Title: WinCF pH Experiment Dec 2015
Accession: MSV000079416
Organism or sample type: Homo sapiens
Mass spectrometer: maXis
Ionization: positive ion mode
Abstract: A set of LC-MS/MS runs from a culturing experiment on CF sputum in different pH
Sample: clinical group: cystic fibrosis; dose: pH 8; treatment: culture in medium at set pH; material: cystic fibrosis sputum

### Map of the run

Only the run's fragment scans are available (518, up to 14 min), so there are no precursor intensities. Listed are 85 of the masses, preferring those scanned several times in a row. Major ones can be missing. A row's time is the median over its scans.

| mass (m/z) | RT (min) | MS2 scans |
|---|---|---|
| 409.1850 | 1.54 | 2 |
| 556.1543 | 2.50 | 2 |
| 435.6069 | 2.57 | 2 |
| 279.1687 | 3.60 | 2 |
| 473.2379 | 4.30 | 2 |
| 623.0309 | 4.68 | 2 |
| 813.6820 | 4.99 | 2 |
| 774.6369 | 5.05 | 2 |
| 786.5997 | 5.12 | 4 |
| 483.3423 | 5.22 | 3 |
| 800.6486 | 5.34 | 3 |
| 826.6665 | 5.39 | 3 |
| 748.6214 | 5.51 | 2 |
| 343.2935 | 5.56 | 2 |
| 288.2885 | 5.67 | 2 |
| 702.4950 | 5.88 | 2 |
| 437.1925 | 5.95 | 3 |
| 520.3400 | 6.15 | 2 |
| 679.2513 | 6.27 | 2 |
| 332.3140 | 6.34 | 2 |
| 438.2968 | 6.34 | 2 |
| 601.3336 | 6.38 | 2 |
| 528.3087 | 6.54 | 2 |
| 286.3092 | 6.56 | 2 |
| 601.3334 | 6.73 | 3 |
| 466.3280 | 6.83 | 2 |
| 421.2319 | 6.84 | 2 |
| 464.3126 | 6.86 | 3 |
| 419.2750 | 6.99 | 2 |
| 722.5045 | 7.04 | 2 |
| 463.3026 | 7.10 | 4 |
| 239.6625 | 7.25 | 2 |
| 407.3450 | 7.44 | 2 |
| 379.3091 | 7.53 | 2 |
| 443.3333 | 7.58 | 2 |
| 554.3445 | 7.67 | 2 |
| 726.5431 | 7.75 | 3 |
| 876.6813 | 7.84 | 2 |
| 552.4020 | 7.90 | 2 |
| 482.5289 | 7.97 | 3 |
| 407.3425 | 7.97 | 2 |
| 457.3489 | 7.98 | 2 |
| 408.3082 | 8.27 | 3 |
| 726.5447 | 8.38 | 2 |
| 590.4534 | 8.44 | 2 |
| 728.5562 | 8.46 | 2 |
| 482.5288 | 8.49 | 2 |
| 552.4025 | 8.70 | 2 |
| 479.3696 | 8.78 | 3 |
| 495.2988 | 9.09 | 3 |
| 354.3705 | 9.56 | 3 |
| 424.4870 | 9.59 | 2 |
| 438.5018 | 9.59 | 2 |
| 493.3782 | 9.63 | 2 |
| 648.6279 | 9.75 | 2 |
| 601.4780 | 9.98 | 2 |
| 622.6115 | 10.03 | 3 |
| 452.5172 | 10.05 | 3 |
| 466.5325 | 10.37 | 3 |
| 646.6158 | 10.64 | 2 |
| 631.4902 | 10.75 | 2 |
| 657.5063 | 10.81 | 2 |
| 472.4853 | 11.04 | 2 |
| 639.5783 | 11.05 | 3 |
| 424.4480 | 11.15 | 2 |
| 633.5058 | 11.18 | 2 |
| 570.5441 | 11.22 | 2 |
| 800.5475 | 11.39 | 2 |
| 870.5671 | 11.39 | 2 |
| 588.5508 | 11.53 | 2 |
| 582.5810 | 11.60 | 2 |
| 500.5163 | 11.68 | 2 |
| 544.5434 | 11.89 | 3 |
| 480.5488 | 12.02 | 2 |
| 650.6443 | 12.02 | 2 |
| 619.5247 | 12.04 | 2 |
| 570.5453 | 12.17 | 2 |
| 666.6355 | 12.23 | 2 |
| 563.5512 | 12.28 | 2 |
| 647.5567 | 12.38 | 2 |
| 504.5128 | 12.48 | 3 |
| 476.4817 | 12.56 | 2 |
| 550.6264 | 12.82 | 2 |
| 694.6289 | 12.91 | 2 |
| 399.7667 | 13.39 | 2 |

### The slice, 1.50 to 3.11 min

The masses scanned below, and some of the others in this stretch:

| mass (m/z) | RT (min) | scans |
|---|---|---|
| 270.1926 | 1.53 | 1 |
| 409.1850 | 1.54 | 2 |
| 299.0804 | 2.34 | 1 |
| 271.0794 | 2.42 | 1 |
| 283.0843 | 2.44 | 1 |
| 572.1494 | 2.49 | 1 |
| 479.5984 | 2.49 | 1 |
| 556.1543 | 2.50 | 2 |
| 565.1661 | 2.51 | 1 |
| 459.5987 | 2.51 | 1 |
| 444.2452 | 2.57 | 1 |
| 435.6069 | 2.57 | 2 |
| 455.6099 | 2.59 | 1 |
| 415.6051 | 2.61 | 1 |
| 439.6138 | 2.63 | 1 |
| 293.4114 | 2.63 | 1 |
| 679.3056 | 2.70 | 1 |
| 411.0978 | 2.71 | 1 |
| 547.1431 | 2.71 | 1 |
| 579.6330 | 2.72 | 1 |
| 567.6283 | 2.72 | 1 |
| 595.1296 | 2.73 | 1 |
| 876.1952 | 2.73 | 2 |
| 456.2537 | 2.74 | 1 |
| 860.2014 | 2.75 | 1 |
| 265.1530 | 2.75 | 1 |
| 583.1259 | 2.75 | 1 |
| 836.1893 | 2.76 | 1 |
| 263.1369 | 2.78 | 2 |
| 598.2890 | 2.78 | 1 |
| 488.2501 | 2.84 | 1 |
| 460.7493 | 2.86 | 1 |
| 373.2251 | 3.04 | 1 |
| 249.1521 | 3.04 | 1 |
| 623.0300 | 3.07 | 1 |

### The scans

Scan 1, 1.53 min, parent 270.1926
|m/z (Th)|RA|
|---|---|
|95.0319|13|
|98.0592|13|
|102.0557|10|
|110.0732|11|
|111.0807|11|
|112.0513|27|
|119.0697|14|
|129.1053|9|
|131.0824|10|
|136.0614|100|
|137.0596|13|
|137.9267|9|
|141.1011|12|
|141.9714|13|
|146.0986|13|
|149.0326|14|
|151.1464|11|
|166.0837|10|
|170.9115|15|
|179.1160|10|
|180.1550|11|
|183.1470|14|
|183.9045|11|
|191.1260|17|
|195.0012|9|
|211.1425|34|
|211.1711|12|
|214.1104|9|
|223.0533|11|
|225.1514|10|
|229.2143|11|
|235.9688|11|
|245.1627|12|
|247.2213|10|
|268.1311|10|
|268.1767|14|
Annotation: Unassigned.

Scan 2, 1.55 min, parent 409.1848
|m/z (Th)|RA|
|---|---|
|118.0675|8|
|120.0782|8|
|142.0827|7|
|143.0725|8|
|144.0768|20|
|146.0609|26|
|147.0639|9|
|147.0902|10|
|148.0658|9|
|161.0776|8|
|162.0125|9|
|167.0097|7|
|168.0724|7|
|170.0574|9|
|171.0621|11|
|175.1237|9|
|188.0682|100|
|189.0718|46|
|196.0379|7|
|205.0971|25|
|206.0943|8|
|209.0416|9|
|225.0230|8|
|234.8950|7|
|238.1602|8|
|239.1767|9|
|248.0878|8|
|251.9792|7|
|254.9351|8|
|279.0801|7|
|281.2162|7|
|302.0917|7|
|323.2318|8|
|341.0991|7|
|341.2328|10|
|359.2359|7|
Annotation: Ion C22H25N4O4+, likely [M+H]+ of C22H24N4O4; structure open. Confidence 0.77.
Peak assignments:
- 144.0768 C5H10N3O2+
- 147.0902 C9H11N2+
- 171.0621 C6H9N3O3+•
- 188.0682 C9H8N4O+•
- 205.0971 C11H13N2O2+
- 206.0943 C15H12N+

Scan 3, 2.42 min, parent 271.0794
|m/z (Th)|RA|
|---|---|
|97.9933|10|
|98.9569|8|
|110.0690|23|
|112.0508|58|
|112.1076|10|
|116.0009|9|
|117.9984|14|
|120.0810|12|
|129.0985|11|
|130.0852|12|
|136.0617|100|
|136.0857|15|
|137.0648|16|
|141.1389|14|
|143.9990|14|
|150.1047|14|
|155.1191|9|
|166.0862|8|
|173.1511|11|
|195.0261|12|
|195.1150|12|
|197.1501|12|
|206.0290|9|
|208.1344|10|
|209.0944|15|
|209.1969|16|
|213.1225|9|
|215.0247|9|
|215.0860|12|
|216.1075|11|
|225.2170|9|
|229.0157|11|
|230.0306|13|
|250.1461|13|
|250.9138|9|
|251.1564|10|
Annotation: By mass alone: 120.0810 C8H10N+.

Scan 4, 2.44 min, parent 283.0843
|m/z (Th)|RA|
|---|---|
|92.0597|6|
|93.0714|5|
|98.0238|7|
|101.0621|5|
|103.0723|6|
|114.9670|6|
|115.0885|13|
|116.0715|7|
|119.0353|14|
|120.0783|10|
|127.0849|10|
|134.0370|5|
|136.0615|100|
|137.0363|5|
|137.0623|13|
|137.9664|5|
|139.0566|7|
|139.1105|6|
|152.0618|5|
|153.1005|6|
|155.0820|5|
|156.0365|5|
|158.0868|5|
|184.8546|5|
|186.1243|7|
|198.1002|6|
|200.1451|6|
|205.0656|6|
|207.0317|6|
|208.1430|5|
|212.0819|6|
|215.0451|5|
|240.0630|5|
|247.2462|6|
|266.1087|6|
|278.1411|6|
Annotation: By mass alone: 98.0238 C4H4NO2+. Ranked ion formulas (unconfirmed): C11H15N4O3S+, score 0.26.

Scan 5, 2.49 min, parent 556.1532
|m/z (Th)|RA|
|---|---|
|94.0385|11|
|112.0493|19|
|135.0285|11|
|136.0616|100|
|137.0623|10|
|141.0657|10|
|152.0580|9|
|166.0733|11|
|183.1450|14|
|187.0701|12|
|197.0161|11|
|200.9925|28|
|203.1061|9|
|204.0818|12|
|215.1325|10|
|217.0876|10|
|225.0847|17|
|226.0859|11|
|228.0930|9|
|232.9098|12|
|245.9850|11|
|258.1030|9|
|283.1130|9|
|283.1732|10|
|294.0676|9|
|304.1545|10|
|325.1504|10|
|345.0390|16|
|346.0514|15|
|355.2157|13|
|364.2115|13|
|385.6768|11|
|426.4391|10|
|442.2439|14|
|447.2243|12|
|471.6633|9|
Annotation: Ion formula probably C20H27N7O10P+. Confidence 0.58.
Peak assignments:
- 94.0385 C4H4N3+
- 112.0493 C4H6N3O+
- 136.0616 C5H6N5+
- 141.0657 C6H9N2O2+
Possible structures for C20H26N7O10P [M+H]+ (probability):
- Cc1cn(C2CC(OP(=O)(O)OCC3OC(n4cnc5c(N)ncnc54)CC3O)C(CO)O2)c(=O)[nH]c1=O (44%)
- none of these (56%)

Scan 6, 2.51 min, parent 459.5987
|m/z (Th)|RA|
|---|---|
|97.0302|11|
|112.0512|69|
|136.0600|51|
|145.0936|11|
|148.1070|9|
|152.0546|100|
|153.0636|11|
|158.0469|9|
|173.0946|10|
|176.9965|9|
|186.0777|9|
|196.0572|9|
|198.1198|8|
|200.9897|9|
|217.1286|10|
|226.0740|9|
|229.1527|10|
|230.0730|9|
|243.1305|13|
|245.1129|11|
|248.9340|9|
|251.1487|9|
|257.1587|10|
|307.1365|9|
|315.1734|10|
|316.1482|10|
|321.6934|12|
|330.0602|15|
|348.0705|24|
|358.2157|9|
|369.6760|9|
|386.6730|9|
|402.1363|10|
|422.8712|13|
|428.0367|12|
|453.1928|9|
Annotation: By mass alone: 148.1070 C5H14N3O2+.

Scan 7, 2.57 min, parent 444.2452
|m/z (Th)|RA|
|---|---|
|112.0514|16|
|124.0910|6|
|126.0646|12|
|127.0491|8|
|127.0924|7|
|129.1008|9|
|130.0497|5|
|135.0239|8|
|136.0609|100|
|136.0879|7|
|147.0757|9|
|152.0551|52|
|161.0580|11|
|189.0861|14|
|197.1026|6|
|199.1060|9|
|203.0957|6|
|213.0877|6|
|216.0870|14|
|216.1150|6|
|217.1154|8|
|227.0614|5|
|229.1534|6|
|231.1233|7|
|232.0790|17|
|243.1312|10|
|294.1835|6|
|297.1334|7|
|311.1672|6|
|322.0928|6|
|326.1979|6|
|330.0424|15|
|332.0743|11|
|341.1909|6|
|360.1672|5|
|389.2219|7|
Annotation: By mass alone: 130.0497 C5H8NO3+, 127.0491 C5H7N2O2+.

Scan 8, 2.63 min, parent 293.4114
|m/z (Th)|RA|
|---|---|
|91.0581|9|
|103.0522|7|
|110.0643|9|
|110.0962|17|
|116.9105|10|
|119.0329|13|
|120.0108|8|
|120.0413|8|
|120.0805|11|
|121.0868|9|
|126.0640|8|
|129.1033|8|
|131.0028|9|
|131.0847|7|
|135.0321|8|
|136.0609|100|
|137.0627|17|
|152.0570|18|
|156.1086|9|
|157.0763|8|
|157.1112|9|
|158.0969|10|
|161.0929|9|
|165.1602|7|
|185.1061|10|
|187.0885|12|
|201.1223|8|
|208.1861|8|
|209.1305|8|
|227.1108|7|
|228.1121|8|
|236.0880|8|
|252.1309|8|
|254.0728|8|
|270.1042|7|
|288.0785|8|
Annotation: No confident match or formula.

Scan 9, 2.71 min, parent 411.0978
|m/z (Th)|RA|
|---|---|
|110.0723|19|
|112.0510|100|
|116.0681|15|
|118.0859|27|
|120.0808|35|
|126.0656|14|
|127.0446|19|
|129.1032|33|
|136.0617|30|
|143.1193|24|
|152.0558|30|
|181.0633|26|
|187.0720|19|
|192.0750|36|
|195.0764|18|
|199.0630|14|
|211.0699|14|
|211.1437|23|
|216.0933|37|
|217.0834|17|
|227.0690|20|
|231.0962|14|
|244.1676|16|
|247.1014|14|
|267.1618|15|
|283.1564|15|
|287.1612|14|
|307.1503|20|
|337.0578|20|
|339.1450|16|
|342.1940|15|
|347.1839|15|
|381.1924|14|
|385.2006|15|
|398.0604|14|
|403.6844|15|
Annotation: By mass alone: 120.0808 C8H10N+, 118.0859 C5H12NO2+. Commonly read as 120.0808 (phenylalanine immonium), though other structures fit.

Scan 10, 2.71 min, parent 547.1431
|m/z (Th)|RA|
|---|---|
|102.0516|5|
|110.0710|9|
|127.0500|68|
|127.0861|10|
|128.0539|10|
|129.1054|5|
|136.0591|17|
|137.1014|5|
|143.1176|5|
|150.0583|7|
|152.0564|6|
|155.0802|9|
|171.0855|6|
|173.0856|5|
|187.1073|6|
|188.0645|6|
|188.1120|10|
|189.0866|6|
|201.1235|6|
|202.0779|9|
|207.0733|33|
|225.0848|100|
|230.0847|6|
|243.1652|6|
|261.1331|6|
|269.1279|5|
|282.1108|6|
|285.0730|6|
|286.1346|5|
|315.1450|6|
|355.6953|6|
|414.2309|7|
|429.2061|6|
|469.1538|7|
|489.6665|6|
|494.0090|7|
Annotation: Ion formula probably C20H28N4O12P+. Confidence 0.58.
Peak assignments:
- 110.0710 C5H8N3+
- 127.0500 C5H7N2O2+
- 127.0861 C6H11N2O+
- 136.0591 C4H10NO4+
- 143.1176 C7H15N2O+
- 155.0802 C7H11N2O2+
- 187.1073 C8H15N2O3+
- 189.0866 C7H13N2O4+
- 201.1235 C9H17N2O3+
- 225.0848 C10H13N2O4+
Possible structures for C20H27N4O12P [M+H]+ (probability):
- Cc1cn(C2CC(O)C(COP(=O)(O)OC3CC(n4cc(C)c(=O)[nH]c4=O)OC3CO)O2)c(=O)[nH]c1=O (37%)
- Cc1cn(C2CC(O)C(COP(=O)(O)OCC3OC(n4cc(C)c(=O)[nH]c4=O)CC3O)O2)c(=O)[nH]c1=O (3%)
- none of these (60%)

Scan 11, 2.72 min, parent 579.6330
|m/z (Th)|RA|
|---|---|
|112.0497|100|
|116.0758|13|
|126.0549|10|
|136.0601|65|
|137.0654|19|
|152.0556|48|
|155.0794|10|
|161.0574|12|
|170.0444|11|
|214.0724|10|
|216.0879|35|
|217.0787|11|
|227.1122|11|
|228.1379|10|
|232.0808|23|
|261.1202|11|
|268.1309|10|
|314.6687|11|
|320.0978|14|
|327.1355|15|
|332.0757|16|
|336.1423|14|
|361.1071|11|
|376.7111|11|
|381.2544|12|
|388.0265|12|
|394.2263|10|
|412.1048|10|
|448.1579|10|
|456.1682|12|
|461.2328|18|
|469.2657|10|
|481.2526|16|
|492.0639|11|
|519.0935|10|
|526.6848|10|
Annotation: By mass alone: 126.0549 C6H8NO2+, 112.0497 C4H6N3O+.

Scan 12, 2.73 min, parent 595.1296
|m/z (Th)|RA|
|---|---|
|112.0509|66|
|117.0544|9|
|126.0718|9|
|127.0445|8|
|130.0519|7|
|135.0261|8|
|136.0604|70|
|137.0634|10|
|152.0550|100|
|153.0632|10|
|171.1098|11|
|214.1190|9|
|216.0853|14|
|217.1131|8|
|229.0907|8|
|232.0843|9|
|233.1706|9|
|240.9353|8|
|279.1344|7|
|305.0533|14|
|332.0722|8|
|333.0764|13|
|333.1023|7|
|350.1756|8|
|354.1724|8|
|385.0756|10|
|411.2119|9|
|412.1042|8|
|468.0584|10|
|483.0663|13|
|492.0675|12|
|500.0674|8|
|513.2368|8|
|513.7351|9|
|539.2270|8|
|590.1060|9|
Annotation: Ion formula probably C20H25N10O8P2+. Confidence 0.60.
Peak assignments:
- 117.0544 C5H9O3+
- 468.0584 C15H16N7O7P2+ (loss of C5H9N3O)
- 492.0675 C16H16N9O6P2+ (loss of C4H9NO2)

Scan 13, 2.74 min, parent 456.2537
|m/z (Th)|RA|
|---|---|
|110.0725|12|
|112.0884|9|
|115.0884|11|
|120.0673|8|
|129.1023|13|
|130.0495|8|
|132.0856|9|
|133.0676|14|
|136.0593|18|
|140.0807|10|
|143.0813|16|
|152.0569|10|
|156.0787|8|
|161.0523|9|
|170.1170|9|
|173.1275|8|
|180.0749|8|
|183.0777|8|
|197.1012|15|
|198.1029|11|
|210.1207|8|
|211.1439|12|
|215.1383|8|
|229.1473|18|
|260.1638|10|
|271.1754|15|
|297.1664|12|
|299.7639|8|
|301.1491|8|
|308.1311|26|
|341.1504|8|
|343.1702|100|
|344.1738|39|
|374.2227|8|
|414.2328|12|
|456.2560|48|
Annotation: By mass alone: 130.0495 C5H8NO3+, 129.1023 C6H13N2O+.

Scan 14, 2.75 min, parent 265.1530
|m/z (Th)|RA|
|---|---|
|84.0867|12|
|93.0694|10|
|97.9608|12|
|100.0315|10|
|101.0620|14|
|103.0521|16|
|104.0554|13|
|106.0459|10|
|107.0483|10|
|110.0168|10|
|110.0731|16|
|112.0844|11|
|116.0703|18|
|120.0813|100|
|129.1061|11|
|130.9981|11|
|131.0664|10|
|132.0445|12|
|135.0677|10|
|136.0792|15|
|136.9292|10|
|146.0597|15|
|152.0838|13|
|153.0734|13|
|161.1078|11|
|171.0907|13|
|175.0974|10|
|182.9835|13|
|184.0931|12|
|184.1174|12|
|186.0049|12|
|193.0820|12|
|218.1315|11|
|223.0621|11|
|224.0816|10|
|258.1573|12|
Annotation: Ion C14H21N2O3+, likely [M+H]+ of C14H20N2O3; structure open.

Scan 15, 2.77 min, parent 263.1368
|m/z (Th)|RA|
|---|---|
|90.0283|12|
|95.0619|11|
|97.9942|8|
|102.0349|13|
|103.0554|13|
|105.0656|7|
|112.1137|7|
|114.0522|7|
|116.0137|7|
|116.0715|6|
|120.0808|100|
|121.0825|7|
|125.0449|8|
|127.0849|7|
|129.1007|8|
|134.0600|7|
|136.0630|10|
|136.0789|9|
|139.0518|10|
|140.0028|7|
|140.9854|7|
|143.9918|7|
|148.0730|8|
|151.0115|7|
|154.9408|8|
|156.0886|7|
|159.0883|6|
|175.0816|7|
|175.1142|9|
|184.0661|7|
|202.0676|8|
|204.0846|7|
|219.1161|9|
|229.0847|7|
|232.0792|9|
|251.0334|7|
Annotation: Ion C14H19N2O3+, likely [M+H]+ of C14H18N2O3; structure open. Confidence 0.84.
Peak assignments:
- 105.0656 C3H9N2O2+ (loss of C11H10O)
- 120.0808 C8H10N+ (loss of C6H9NO3)
- 129.1007 C6H13N2O+ (loss of C8H6O2)
- 134.0600 C8H8NO+ (loss of C6H11NO2)
- 136.0630 C7H8N2O+•

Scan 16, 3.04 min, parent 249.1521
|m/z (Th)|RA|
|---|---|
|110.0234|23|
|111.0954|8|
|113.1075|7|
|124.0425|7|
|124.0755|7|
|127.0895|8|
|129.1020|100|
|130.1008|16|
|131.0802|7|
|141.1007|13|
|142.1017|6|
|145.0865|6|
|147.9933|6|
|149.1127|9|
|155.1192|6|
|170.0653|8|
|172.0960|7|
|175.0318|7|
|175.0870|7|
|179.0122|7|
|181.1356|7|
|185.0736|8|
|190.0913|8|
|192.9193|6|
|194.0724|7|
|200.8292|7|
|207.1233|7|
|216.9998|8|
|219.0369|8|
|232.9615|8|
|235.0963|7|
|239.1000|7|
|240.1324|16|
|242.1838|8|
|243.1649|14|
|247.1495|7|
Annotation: Unknown.

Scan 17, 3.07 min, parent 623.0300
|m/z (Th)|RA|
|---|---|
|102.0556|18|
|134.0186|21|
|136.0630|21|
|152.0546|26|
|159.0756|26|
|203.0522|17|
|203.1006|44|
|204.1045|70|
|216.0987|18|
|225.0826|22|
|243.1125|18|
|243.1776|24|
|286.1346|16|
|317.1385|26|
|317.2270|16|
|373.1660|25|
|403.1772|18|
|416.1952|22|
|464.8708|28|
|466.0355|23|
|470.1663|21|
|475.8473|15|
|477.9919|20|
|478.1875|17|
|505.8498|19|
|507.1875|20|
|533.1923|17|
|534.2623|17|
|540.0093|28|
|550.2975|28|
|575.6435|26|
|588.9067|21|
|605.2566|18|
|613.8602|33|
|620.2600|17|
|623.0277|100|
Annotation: By mass alone: 159.0756 C6H11N2O3+, 102.0556 C4H8NO2+.

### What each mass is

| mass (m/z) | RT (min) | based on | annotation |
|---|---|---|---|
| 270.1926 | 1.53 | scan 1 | unknown |
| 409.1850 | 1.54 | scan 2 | probably C22H24N4O4 [M+H]+ |
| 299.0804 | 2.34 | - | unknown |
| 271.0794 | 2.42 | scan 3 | unknown |
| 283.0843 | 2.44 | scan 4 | unknown |
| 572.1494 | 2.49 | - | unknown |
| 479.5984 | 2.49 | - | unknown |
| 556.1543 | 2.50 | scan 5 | tentatively C20H27N7O10P+ |
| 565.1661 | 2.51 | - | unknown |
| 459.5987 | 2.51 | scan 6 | unknown |
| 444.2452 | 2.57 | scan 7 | unknown |
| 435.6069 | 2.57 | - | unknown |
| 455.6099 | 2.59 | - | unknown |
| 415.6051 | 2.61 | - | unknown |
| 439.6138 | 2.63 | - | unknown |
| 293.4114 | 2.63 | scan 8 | unknown |
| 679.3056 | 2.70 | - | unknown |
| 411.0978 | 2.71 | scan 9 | unknown |
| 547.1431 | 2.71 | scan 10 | tentatively C20H28N4O12P+ |
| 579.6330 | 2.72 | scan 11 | unknown |
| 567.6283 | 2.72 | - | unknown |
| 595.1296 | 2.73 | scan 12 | tentatively C20H25N10O8P2+ |
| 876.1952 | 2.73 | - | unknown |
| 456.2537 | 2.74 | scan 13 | unknown |
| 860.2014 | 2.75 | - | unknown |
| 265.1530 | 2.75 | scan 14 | probably C14H20N2O3 [M+H]+ |
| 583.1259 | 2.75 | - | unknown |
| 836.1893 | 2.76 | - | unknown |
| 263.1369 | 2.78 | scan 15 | probably C14H18N2O3 [M+H]+ |
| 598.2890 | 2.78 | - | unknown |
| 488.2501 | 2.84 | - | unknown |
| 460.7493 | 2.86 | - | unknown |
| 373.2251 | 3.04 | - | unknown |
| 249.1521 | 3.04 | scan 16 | unknown |
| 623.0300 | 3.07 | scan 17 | unknown |